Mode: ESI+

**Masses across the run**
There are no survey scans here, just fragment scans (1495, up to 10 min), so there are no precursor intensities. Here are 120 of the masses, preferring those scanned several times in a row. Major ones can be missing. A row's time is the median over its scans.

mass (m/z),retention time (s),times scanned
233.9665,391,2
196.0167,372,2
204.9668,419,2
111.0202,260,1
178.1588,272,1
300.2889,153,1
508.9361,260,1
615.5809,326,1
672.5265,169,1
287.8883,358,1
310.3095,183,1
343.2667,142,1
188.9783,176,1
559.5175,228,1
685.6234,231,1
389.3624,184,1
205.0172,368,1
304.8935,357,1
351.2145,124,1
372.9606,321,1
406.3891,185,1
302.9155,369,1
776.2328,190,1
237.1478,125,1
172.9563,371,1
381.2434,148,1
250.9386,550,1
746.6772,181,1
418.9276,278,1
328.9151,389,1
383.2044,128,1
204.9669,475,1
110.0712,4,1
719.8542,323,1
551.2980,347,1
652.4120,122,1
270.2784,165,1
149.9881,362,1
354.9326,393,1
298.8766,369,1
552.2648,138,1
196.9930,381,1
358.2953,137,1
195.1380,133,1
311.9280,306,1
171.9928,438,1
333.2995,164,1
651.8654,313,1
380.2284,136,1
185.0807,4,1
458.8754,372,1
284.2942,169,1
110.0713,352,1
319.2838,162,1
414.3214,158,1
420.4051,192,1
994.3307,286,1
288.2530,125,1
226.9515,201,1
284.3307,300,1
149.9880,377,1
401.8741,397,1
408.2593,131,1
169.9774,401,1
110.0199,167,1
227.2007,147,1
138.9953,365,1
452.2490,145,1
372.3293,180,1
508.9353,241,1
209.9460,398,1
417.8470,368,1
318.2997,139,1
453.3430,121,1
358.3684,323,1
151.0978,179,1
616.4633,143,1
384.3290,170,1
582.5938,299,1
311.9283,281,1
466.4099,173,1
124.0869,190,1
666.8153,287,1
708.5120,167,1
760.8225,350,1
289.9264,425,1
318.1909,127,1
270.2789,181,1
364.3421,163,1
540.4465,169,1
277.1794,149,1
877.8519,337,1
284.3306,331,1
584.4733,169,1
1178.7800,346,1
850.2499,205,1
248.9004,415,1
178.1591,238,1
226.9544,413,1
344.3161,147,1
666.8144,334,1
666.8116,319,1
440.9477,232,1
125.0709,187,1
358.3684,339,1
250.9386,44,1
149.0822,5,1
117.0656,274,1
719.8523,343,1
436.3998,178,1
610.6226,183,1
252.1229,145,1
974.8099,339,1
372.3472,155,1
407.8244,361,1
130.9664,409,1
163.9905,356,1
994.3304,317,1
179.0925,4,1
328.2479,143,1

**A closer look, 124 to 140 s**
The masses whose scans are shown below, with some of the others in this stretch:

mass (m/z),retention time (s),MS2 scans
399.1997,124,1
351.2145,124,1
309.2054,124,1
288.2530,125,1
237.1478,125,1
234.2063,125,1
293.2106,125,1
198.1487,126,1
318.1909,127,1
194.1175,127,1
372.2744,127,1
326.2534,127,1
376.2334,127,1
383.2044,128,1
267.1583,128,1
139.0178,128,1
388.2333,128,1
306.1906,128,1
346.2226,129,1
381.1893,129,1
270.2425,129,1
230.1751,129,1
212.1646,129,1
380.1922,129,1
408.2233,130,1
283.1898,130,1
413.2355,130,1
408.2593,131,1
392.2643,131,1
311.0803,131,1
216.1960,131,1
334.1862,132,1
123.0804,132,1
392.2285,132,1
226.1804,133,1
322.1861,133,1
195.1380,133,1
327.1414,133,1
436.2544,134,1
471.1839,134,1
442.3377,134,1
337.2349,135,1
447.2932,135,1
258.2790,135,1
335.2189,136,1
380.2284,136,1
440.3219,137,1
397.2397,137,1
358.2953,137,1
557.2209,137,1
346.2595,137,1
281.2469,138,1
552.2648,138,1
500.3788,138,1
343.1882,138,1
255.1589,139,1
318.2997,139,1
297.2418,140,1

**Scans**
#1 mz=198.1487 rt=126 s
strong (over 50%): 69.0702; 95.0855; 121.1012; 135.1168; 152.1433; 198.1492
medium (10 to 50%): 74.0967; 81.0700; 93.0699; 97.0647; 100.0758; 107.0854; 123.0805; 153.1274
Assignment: Ion formula C11H20NO2+; adduct and structure open.
Peak assignments: 69.0702 = C5H9+; 74.0967 = C4H12N+; 81.0700 = C6H9+; 93.0699 = C7H9+; 95.0855 = C7H11+; 97.0647 = C6H9O+; 100.0758 = C5H10NO+; 107.0854 = C8H11+; 121.1012 = C9H13+; 123.0805 = C8H11O+; 135.1168 = C10H15+; 152.1433 = C10H18N+; 153.1274 = C10H17O+; 198.1492 = C11H20NO2+ (precursor)

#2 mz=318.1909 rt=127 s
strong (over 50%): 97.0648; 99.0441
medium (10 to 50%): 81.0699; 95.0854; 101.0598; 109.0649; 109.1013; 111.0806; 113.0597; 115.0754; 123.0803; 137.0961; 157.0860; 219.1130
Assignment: C15H28NO6+; most likely C15H24O6 as [M+NH4]+. No structure assigned.
Peak assignments: 81.0699 = C6H9+; 95.0854 = C7H11+; 97.0648 = C6H9O+; 99.0441 = C5H7O2+; 101.0598 = C5H9O2+; 109.0649 = C7H9O+; 109.1013 = C8H13+; 111.0806 = C7H11O+; 113.0597 = C6H9O2+; 115.0754 = C6H11O2+; 123.0803 = C8H11O+; 137.0961 = C9H13O+; 157.0860 = C8H13O3+
Ranked candidates for C15H24O6 [M+NH4]+: CC=COC1C(C2COC(C)(C)O2)OC2OC(C)(C)OC21 0.11; none of these 0.89

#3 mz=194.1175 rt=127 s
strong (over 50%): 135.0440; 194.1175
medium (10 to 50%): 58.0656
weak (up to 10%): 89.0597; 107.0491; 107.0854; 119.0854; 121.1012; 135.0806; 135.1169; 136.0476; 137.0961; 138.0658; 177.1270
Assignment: Ion formula C11H16NO2+; adduct and structure open.
Peak assignments: 58.0656 = C3H8N+; 107.0491 = C7H7O+; 121.1012 = C9H13+; 135.0440 = C8H7O2+; 137.0961 = C9H13O+; 194.1175 = C11H16NO2+ (precursor)

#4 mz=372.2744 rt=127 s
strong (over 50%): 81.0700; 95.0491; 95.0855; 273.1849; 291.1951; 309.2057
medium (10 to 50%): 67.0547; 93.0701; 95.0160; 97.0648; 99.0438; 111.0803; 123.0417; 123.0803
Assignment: Ion formula C20H38NO5+; adduct and structure open.
Peak assignments: 67.0547 = C5H7+; 81.0700 = C6H9+; 93.0701 = C7H9+; 95.0491 = C6H7O+; 95.0855 = C7H11+; 97.0648 = C6H9O+; 99.0438 = C5H7O2+; 111.0803 = C7H11O+; 123.0803 = C8H11O+; 273.1849 = C18H25O2+; 291.1951 = C18H27O3+; 309.2057 = C18H29O4+

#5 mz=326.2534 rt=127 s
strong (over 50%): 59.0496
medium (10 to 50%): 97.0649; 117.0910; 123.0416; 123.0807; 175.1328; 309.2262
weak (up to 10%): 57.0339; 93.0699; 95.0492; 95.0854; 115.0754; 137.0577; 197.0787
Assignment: Ion formula C15H36NO6+; adduct and structure open.
Peak assignments: 57.0339 = C3H5O+; 59.0496 = C3H7O+; 93.0699 = C7H9+; 95.0492 = C6H7O+; 95.0854 = C7H11+; 97.0649 = C6H9O+; 115.0754 = C6H11O2+; 117.0910 = C6H13O2+; 123.0807 = C8H11O+; 175.1328 = C9H19O3+; 309.2262 = C15H33O6+
Ranked candidates for C15H32O6 [M+NH4]+: PPG (5), CC(O)COC(C)COC(C)COC(C)COC(C)CO 0.42; CC(O)COC(C)COCC(C)OCC(C)OCC(C)O 0.11; none of these 0.47

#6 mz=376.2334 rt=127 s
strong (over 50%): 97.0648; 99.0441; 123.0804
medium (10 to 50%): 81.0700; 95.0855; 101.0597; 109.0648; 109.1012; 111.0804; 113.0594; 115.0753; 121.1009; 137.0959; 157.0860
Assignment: C18H34NO7+; most likely C18H30O7 as [M+NH4]+. No structure assigned.
Peak assignments: 81.0700 = C6H9+; 95.0855 = C7H11+; 97.0648 = C6H9O+; 99.0441 = C5H7O2+; 101.0597 = C5H9O2+; 109.0648 = C7H9O+; 109.1012 = C8H13+; 111.0804 = C7H11O+; 113.0594 = C6H9O2+; 115.0753 = C6H11O2+; 121.1009 = C9H13+; 123.0804 = C8H11O+; 137.0959 = C9H13O+; 157.0860 = C8H13O3+

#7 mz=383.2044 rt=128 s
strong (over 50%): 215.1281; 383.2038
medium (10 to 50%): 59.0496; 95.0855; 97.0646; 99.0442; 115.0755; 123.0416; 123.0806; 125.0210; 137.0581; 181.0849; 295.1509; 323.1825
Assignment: Ion formula probably C18H32NaO7+. The call may need more than this one scan.
Peak assignments: 59.0496 = C3H7O+; 95.0855 = C7H11+; 97.0646 = C6H9O+; 99.0442 = C5H7O2+; 115.0755 = C6H11O2+; 123.0416 = C5H8NaO2+; 123.0806 = C8H11O+; 125.0210 = C4H6NaO3+; 137.0581 = C6H10NaO2+; 215.1281 = C11H19O4+; 295.1509 = C14H24NaO5+; 323.1825 = C16H28NaO5+; 383.2038 = C18H32NaO7+ (precursor)
Ranked candidates for C18H32O7 [M+Na]+: Tributyl citrate, CCCCOC(=O)CC(O)(CC(=O)OCCCC)C(=O)OCCCC 0.32; tris(2-methylpropyl) 2-hydroxypropane-1,2,3-tricarboxylate, CC(C)COC(=O)CC(O)(CC(=O)OCC(C)C)C(=O)OCC(C)C 0.05; dibutyl 2-(1-butylperoxyethenyl)-2-hydroxybutanedioate, C=C(OOCCCC)C(O)(CC(=O)OCCCC)C(=O)OCCCC 0.05; none of these 0.58

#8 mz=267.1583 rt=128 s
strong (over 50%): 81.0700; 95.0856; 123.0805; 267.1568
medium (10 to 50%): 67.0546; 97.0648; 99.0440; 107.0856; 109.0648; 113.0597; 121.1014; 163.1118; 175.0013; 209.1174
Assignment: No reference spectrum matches. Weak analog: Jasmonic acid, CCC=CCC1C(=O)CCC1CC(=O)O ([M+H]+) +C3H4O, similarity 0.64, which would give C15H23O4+. Tentative formulas, best first: C15H23O4+ 0.82. If C15H23O4+: peaks explained: 209.1174 C12H17O3+, 163.1118 C11H15O+, 123.0805 C8H11O+, 121.1014 C9H13+, 113.0597 C6H9O2+, 109.0648 C7H9O+, 107.0856 C8H11+, 99.0440 C5H7O2+, 97.0648 C6H9O+, 95.0856 C7H11+, 81.0700 C6H9+, 67.0546 C5H7+. Mass differences fit C6H10O4 to 121.1014.

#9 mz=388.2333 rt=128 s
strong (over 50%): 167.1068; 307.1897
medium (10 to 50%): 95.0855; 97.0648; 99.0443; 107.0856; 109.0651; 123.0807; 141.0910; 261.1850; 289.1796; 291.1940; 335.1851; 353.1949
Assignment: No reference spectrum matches. Tentative formulas, best first: C19H34NO7+ 0.65. If C19H34NO7+: fragment formulas: 353.1949 C19H29O6+, 335.1851 C19H27O5+, 307.1897 C18H27O4+, 291.1940 C18H27O3+, 289.1796 C18H25O3+, 261.1850 C17H25O2+, 167.1068 C10H15O2+, 141.0910 C8H13O2+, 123.0807 C8H11O+, 109.0651 C7H9O+, 107.0856 C8H11+, 99.0443 C5H7O2+, 97.0648 C6H9O+, 95.0855 C7H11+. Mass differences fit H2O + NH3 to 353.1949.

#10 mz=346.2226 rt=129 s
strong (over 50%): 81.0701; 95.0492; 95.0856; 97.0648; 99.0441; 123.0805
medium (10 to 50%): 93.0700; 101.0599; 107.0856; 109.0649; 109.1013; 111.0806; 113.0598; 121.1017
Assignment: C17H32NO6+; most likely C17H28O6 as [M+NH4]+. No structure assigned.
Peak assignments: 81.0701 = C6H9+; 93.0700 = C7H9+; 95.0492 = C6H7O+; 95.0856 = C7H11+; 97.0648 = C6H9O+; 99.0441 = C5H7O2+; 101.0599 = C5H9O2+; 107.0856 = C8H11+; 109.0649 = C7H9O+; 109.1013 = C8H13+; 111.0806 = C7H11O+; 113.0598 = C6H9O2+; 121.1017 = C9H13+; 123.0805 = C8H11O+

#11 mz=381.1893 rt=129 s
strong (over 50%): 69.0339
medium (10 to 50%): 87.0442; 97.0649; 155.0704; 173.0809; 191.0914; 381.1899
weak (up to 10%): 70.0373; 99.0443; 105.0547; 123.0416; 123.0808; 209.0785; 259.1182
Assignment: Appears at about the same time as scan 6, and the two masses fit one molecule, C18H30O7, as [M+NH4]+ there and [M+Na]+ here. So this ion is probably C18H30NaO7+.
Peak assignments: 69.0339 = C4H5O+; 87.0442 = C4H7O2+; 97.0649 = C6H9O+; 99.0443 = C5H7O2+; 105.0547 = C4H9O3+; 123.0416 = C5H8NaO2+; 123.0808 = C8H11O+; 155.0704 = C8H11O3+; 173.0809 = C8H13O4+; 191.0914 = C8H15O5+; 209.0785 = C9H14NaO4+; 259.1182 = C12H19O6+; 381.1899 = C18H30NaO7+ (precursor)

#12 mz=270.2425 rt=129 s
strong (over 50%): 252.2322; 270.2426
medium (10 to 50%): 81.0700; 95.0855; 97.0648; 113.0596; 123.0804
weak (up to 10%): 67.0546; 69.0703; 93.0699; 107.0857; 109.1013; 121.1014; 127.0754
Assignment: Ion formula C16H32NO2+; adduct and structure open.
Peak assignments: 67.0546 = C5H7+; 69.0703 = C5H9+; 81.0700 = C6H9+; 93.0699 = C7H9+; 95.0855 = C7H11+; 97.0648 = C6H9O+; 107.0857 = C8H11+; 109.1013 = C8H13+; 113.0596 = C6H9O2+; 121.1014 = C9H13+; 123.0804 = C8H11O+; 127.0754 = C7H11O2+; 252.2322 = C16H30NO+; 270.2426 = C16H32NO2+ (precursor)

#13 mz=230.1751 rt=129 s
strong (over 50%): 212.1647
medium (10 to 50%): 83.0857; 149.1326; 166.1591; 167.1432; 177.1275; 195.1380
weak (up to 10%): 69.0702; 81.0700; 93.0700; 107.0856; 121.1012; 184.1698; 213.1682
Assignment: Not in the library, but it fragments like Dodecanedioic acid (O=C(O)CCCCCCCCCCC(=O)O) offset by -0.9840 = +HN -O. Ion C12H24NO3+, neutral C12H23NO3. The scaffold is a hypothesis.
Peak assignments: 69.0702 = C5H9+; 81.0700 = C6H9+; 83.0857 = C6H11+; 93.0700 = C7H9+; 107.0856 = C8H11+; 121.1012 = C9H13+; 149.1326 = C11H17+; 166.1591 = C11H20N+; 167.1432 = C11H19O+; 177.1275 = C12H17O+; 184.1698 = C11H22NO+; 195.1380 = C12H19O2+; 212.1647 = C12H22NO2+

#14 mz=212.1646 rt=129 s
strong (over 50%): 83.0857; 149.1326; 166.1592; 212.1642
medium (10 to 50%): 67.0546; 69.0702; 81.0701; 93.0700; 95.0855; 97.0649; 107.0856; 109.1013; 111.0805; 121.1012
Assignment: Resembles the [M+H-H2O]+ spectrum of Dodecanedioic acid (O=C(O)CCCCCCCCCCC(=O)O, m/z 213.1485); the precursor differs by +HN -O. That gives C12H22NO2+. The scaffold is a hypothesis.
Peak assignments: 67.0546 = C5H7+; 69.0702 = C5H9+; 81.0701 = C6H9+; 83.0857 = C6H11+; 93.0700 = C7H9+; 95.0855 = C7H11+; 97.0649 = C6H9O+; 107.0856 = C8H11+; 109.1013 = C8H13+; 111.0805 = C7H11O+; 121.1012 = C9H13+; 149.1326 = C11H17+; 166.1592 = C11H20N+; 212.1642 = C12H22NO2+ (precursor)

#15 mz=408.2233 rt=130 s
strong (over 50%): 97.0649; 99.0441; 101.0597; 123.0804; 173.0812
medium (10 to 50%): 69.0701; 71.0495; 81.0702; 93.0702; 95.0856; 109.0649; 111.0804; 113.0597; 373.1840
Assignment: C18H34NO9+; most likely C18H30O9 as [M+NH4]+. No structure assigned.
Peak assignments: 69.0701 = C5H9+; 71.0495 = C4H7O+; 81.0702 = C6H9+; 93.0702 = C7H9+; 95.0856 = C7H11+; 97.0649 = C6H9O+; 99.0441 = C5H7O2+; 101.0597 = C5H9O2+; 109.0649 = C7H9O+; 111.0804 = C7H11O+; 113.0597 = C6H9O2+; 123.0804 = C8H11O+; 173.0812 = C8H13O4+; 373.1840 = C18H29O8+

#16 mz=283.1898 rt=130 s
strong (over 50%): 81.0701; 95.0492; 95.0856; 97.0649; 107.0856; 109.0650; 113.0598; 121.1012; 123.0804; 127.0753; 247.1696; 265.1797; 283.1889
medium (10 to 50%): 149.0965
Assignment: Ion formula C16H27O4+; adduct and structure open.
Peak assignments: 81.0701 = C6H9+; 95.0492 = C6H7O+; 95.0856 = C7H11+; 97.0649 = C6H9O+; 107.0856 = C8H11+; 109.0650 = C7H9O+; 113.0598 = C6H9O2+; 121.1012 = C9H13+; 123.0804 = C8H11O+; 127.0753 = C7H11O2+; 149.0965 = C10H13O+; 247.1696 = C16H23O2+; 265.1797 = C16H25O3+; 283.1889 = C16H27O4+ (precursor)

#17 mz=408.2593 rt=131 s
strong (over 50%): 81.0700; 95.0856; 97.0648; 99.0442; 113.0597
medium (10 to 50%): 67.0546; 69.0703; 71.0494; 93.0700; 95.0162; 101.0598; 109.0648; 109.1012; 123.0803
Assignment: C19H38NO8+; most likely C19H34O8 as [M+NH4]+. No structure assigned.
Peak assignments: 67.0546 = C5H7+; 69.0703 = C5H9+; 71.0494 = C4H7O+; 81.0700 = C6H9+; 93.0700 = C7H9+; 95.0856 = C7H11+; 97.0648 = C6H9O+; 99.0442 = C5H7O2+; 101.0598 = C5H9O2+; 109.0648 = C7H9O+; 109.1012 = C8H13+; 113.0597 = C6H9O2+; 123.0803 = C8H11O+

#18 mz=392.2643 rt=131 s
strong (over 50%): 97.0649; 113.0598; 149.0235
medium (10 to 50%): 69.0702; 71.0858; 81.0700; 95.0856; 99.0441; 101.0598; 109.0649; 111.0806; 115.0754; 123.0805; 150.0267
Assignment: C19H38NO7+; most likely C19H34O7 as [M+NH4]+. No structure assigned.
Peak assignments: 69.0702 = C5H9+; 71.0858 = C5H11+; 81.0700 = C6H9+; 95.0856 = C7H11+; 97.0649 = C6H9O+; 99.0441 = C5H7O2+; 101.0598 = C5H9O2+; 109.0649 = C7H9O+; 111.0806 = C7H11O+; 113.0598 = C6H9O2+; 115.0754 = C6H11O2+; 123.0805 = C8H11O+; 149.0235 = C8H5O3+

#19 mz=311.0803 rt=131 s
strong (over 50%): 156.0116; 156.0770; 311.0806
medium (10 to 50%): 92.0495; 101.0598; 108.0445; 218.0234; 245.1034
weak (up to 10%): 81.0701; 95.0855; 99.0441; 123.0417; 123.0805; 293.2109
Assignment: [M+H]+ of C12H14N4O4S. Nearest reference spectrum Sulfadimethoxine, COc1cc(NS(=O)(=O)c2ccc(N)cc2)nc(OC)n1; the fit is partial, so an isomer is as likely. Ambiguous: Sulfadoxine (COc1ncnc(NS(=O)(=O)c2ccc(N)cc2)c1OC) fits too.
Peak assignments: 92.0495 = C6H6N+; 108.0445 = C6H6NO+; 156.0116 = C6H6NO2S+; 156.0770 = C6H10N3O2+; 218.0234 = C6H8N3O4S+; 245.1034 = C12H13N4O2+; 311.0806 = C12H15N4O4S+ (precursor)

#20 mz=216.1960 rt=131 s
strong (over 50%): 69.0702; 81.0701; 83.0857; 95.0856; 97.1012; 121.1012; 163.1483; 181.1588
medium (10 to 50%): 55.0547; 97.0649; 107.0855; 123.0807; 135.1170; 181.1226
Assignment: Ion formula C12H26NO2+; adduct and structure open.
Peak assignments: 55.0547 = C4H7+; 69.0702 = C5H9+; 81.0701 = C6H9+; 83.0857 = C6H11+; 95.0856 = C7H11+; 97.0649 = C6H9O+; 97.1012 = C7H13+; 107.0855 = C8H11+; 121.1012 = C9H13+; 135.1170 = C10H15+; 163.1483 = C12H19+; 181.1588 = C12H21O+

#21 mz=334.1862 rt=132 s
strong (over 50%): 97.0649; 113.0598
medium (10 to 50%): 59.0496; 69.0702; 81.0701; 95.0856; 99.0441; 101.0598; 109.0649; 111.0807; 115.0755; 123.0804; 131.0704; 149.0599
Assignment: C15H28NO7+; most likely C15H24O7 as [M+NH4]+. No structure assigned.
Peak assignments: 59.0496 = C3H7O+; 69.0702 = C5H9+; 81.0701 = C6H9+; 95.0856 = C7H11+; 97.0649 = C6H9O+; 99.0441 = C5H7O2+; 101.0598 = C5H9O2+; 109.0649 = C7H9O+; 111.0807 = C7H11O+; 113.0598 = C6H9O2+; 115.0755 = C6H11O2+; 123.0804 = C8H11O+; 131.0704 = C6H11O3+; 149.0599 = C9H9O2+
Ranked candidates for C15H24O7 [M+NH4]+: CC1(C)OCC(C2OC(C)(C)OC2C2OC(C)(C)OC2=O)O1 0.11; none of these 0.89

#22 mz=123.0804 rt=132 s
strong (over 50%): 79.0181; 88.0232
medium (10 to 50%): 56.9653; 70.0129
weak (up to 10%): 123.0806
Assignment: Ion formula probably C8H11O+. A better scan would help confirm this. Much of the strong signal is not assigned to this ion.

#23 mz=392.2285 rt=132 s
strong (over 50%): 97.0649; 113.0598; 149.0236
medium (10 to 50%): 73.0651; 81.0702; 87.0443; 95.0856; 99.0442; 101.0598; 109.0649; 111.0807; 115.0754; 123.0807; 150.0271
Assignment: C18H34NO8+; most likely C18H30O8 as [M+NH4]+. No structure assigned.
Peak assignments: 73.0651 = C4H9O+; 81.0702 = C6H9+; 87.0443 = C4H7O2+; 95.0856 = C7H11+; 97.0649 = C6H9O+; 99.0442 = C5H7O2+; 101.0598 = C5H9O2+; 109.0649 = C7H9O+; 111.0807 = C7H11O+; 113.0598 = C6H9O2+; 115.0754 = C6H11O2+; 123.0807 = C8H11O+; 149.0236 = C8H5O3+

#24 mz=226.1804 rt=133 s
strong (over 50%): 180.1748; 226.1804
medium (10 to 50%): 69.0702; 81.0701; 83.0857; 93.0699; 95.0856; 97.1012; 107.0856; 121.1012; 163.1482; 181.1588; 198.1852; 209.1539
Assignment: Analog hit: FA 13:1;O2 | [M+H-H2O]+ | delta -0.9840 | +HN -O. That gives C13H24NO2+. Reads as O replaced by NH (such as acid to amide). The link is tentative.
Peak assignments: 69.0702 = C5H9+; 81.0701 = C6H9+; 83.0857 = C6H11+; 93.0699 = C7H9+; 95.0856 = C7H11+; 97.1012 = C7H13+; 107.0856 = C8H11+; 121.1012 = C9H13+; 163.1482 = C12H19+; 180.1748 = C12H22N+; 181.1588 = C12H21O+; 226.1804 = C13H24NO2+ (precursor)

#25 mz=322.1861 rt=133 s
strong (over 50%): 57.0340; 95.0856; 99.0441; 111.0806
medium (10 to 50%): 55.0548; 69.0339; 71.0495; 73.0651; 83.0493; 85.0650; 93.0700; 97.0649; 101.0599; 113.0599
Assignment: C14H28NO7+; most likely C14H24O7 as [M+NH4]+. No structure assigned.
Peak assignments: 55.0548 = C4H7+; 57.0340 = C3H5O+; 69.0339 = C4H5O+; 71.0495 = C4H7O+; 73.0651 = C4H9O+; 83.0493 = C5H7O+; 85.0650 = C5H9O+; 93.0700 = C7H9+; 95.0856 = C7H11+; 97.0649 = C6H9O+; 99.0441 = C5H7O2+; 101.0599 = C5H9O2+; 111.0806 = C7H11O+; 113.0599 = C6H9O2+
Ranked candidates for C14H24O7 [M+NH4]+: OCC(COCC1CO1)(COCC1CO1)COCC1CO1 0.07; 1,2,4-tris(oxiran-2-ylmethoxy)pentan-3-ol, CC(OCC1CO1)C(O)C(COCC1CO1)OCC1CO1 0.03; none of these 0.90

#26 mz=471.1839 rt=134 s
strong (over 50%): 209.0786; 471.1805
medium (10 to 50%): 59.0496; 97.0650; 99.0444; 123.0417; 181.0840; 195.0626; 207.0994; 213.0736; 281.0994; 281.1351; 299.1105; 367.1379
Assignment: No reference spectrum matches. Tentative formulas, best first: C20H32NaO11+ 0.22. Low-mass fragments fit 59.0496 C3H7O+.

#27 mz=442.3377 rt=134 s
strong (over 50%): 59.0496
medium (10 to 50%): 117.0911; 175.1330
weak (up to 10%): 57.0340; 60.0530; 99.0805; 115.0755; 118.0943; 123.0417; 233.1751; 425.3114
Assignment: [M+NH4]+ of C21H44O8, probably PPG (7), CC(O)COC(C)COC(C)COC(C)COC(C)COC(C)COC(C)CO.
Peak assignments: 57.0340 = C3H5O+; 59.0496 = C3H7O+; 115.0755 = C6H11O2+; 117.0911 = C6H13O2+; 175.1330 = C9H19O3+; 233.1751 = C12H25O4+
Ranked candidates for C21H44O8 [M+NH4]+: PPG (7), CC(O)COC(C)COC(C)COC(C)COC(C)COC(C)COC(C)CO 0.86; CC(O)COCC(C)OCC(C)OCC(C)OCC(C)OCC(C)OCC(C)O 0.03; none of these 0.11

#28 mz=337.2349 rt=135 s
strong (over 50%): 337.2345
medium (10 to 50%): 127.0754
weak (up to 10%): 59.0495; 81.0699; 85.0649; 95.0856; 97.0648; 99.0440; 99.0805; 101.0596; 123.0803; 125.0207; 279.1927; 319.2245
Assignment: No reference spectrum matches. Tentative formulas, best first: C20H33O4+ 0.68; C18H34NaO4+ 0.18. If C20H33O4+: peaks explained: 127.0754 C7H11O2+, 123.0803 C8H11O+, 101.0596 C5H9O2+, 99.0805 C6H11O+, 99.0440 C5H7O2+, 97.0648 C6H9O+, 95.0856 C7H11+, 85.0649 C5H9O+, 81.0699 C6H9+, 59.0495 C3H7O+. Mass differences fit H2O to 319.2245.

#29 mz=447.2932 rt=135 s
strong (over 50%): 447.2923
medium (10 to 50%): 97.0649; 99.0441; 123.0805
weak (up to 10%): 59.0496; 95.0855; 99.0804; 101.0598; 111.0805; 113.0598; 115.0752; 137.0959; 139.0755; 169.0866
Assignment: Appears at about the same time as scan 27, and together they fit one molecule, C21H44O8, as [M+NH4]+ there and [M+Na]+ here. [M+Na]+ of C21H44O8, probably PPG (7), CC(O)COC(C)COC(C)COC(C)COC(C)COC(C)COC(C)CO. Likely class: Organooxygen compounds. Another ion of the same compound would help confirm this.
Peak assignments: 59.0496 = C3H7O+; 95.0855 = C7H11+; 97.0649 = C6H9O+; 99.0441 = C5H7O2+; 99.0804 = C6H11O+; 101.0598 = C5H9O2+; 111.0805 = C7H11O+; 113.0598 = C6H9O2+; 115.0752 = C6H11O2+; 123.0805 = C8H11O+; 137.0959 = C9H13O+; 139.0755 = C8H11O2+; 169.0866 = C9H13O3+; 447.2923 = C21H44NaO8+ (precursor)

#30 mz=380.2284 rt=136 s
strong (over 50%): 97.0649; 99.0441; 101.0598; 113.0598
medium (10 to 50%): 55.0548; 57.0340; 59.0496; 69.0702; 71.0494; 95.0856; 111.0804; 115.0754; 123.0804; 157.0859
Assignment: C17H34NO8+; most likely C17H30O8 as [M+NH4]+. No structure assigned.
Peak assignments: 55.0548 = C4H7+; 57.0340 = C3H5O+; 59.0496 = C3H7O+; 69.0702 = C5H9+; 71.0494 = C4H7O+; 95.0856 = C7H11+; 97.0649 = C6H9O+; 99.0441 = C5H7O2+; 101.0598 = C5H9O2+; 111.0804 = C7H11O+; 113.0598 = C6H9O2+; 115.0754 = C6H11O2+; 123.0804 = C8H11O+; 157.0859 = C8H13O3+

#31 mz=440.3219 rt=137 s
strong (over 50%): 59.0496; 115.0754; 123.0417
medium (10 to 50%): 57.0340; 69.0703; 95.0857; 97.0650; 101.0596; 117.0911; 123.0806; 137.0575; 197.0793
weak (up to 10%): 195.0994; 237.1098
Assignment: C21H46NO8+; most likely C21H42O8 as [M+NH4]+. No structure assigned. Likely class: Organooxygen compounds. A better scan would help confirm this.
Peak assignments: 57.0340 = C3H5O+; 59.0496 = C3H7O+; 69.0703 = C5H9+; 95.0857 = C7H11+; 97.0650 = C6H9O+; 101.0596 = C5H9O2+; 115.0754 = C6H11O2+; 117.0911 = C6H13O2+; 123.0806 = C8H11O+
Ranked candidates for C21H42O8 [M+NH4]+: CC(O)COC(C)COC(C)COC(C)COC(C)COC(C)COCC1CO1 (in silico) 0.09; CC(=O)COC(C)COC(C)COC(C)COC(C)COC(C)COC(C)CO (in silico) 0.03; none of these 0.88

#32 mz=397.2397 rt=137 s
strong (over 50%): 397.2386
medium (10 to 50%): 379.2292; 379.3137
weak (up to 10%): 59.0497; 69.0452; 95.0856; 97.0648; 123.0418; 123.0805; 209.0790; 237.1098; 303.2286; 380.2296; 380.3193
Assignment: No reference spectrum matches. Formula: undetermined. Mass differences fit H2O to 379.2292. Low-mass fragments fit 95.0856 C7H11+, 69.0452 C3H5N2+.

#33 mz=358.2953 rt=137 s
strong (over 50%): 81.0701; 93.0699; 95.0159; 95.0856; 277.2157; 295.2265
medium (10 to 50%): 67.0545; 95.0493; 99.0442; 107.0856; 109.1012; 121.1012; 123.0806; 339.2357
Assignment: C20H40NO4+; most likely C20H36O4 as [M+NH4]+. No structure assigned.
Peak assignments: 67.0545 = C5H7+; 81.0701 = C6H9+; 93.0699 = C7H9+; 95.0493 = C6H7O+; 95.0856 = C7H11+; 99.0442 = C5H7O2+; 107.0856 = C8H11+; 109.1012 = C8H13+; 121.1012 = C9H13+; 123.0806 = C8H11O+; 277.2157 = C18H29O2+; 295.2265 = C18H31O3+

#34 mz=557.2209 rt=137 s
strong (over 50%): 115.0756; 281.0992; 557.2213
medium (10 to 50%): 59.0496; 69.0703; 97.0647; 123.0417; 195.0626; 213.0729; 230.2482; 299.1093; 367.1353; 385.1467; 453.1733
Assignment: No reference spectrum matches. Tentative formulas, best first: C24H38NaO13+ 0.15. Low-mass fragments fit 69.0703 C5H9+, 59.0496 C3H7O+.

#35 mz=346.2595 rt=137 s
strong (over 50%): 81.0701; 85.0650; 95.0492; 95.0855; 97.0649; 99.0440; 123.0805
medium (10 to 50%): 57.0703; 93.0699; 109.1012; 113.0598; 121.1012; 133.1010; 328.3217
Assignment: Ion formula probably C18H36NO5+. A better scan would help confirm this.
Peak assignments: 57.0703 = C4H9+; 81.0701 = C6H9+; 85.0650 = C5H9O+; 93.0699 = C7H9+; 95.0492 = C6H7O+; 95.0855 = C7H11+; 97.0649 = C6H9O+; 99.0440 = C5H7O2+; 109.1012 = C8H13+; 113.0598 = C6H9O2+; 121.1012 = C9H13+; 123.0805 = C8H11O+; 133.1010 = C10H13+

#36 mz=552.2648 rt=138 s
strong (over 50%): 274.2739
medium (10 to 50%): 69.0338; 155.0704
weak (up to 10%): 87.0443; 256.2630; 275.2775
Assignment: C23H39N5NaO9+; most likely C23H39N5O9 as [M+Na]+. No structure assigned. Another ion of the same compound would help confirm this.
Peak assignments: 69.0338 = C4H5O+; 87.0443 = C4H7O2+; 155.0704 = C8H11O3+; 274.2739 = C16H36NO2+

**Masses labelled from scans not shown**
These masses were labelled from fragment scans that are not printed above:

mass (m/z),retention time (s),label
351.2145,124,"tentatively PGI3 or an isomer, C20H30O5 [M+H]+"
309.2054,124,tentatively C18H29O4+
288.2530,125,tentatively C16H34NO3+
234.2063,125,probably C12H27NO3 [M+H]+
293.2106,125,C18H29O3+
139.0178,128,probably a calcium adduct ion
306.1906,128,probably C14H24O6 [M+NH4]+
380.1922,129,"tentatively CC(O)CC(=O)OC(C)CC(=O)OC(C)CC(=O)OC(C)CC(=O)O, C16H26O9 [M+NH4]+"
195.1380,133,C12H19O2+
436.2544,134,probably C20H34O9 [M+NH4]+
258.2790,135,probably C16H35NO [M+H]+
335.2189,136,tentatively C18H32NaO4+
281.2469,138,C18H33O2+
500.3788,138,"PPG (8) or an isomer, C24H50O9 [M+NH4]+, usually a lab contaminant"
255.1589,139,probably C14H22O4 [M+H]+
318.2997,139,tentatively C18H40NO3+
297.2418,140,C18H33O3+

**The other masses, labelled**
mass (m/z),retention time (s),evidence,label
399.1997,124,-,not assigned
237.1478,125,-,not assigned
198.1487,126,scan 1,C11H20NO2+
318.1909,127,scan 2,probably C15H24O6 [M+NH4]+
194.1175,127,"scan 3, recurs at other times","C11H16NO2+ (perhaps background, or a peak's tail)"
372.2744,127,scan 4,C20H38NO5+
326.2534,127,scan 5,C15H36NO6+
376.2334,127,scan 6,probably C18H30O7 [M+NH4]+
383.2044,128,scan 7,tentatively C18H32NaO7+
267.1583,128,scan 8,not assigned
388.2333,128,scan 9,not assigned
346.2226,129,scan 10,probably C17H28O6 [M+NH4]+
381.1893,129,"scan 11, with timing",probably [M+Na]+ of the molecule that gives 376.2334 (C18H30O7)
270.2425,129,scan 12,C16H32NO2+
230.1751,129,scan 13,C12H24NO3+
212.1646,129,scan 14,C12H22NO2+
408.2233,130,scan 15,probably C18H30O9 [M+NH4]+
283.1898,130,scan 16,C16H27O4+
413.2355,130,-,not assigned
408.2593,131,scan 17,probably C19H34O8 [M+NH4]+
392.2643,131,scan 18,probably C19H34O7 [M+NH4]+
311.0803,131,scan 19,"tentatively Sulfadimethoxine or an isomer, C12H14N4O4S [M+H]+, often an added standard"
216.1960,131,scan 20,C12H26NO2+
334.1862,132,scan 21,probably C15H24O7 [M+NH4]+
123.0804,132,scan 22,tentatively C8H11O+ (the spectrum may be mixed)
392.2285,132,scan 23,probably C18H30O8 [M+NH4]+
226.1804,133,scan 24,C13H24NO2+
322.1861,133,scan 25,probably C14H24O7 [M+NH4]+
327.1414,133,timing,probably [M+Na]+ of the molecule that gives 322.1861 (C14H24O7)
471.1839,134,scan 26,not assigned
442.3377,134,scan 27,"likely PPG (7), C21H44O8 [M+NH4]+, usually a lab contaminant"
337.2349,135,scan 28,not assigned
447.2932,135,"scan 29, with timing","probably [M+Na]+ of the molecule that gives 442.3377 (likely PPG (7)), usually a lab contaminant"
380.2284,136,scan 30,probably C17H30O8 [M+NH4]+
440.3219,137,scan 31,probably C21H42O8 [M+NH4]+
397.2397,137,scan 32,not assigned
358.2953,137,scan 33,probably C20H36O4 [M+NH4]+
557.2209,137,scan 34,not assigned
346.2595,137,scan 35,tentatively C18H36NO5+
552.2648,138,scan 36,probably C23H39N5O9 [M+Na]+
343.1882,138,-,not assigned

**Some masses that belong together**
- At 127 s, 2 masses probably come from one molecule, C18H30O7: 376.2334 [M+NH4]+ and 381.1893 [M+Na]+.
- At 133 s, 2 masses probably come from one molecule, C14H24O7: 322.1861 [M+NH4]+ and 327.1414 [M+Na]+.
- At 134 s, 2 masses probably come from one molecule, likely PPG (7) (C21H44O8), usually a lab contaminant: 442.3377 [M+NH4]+ and 447.2932 [M+Na]+.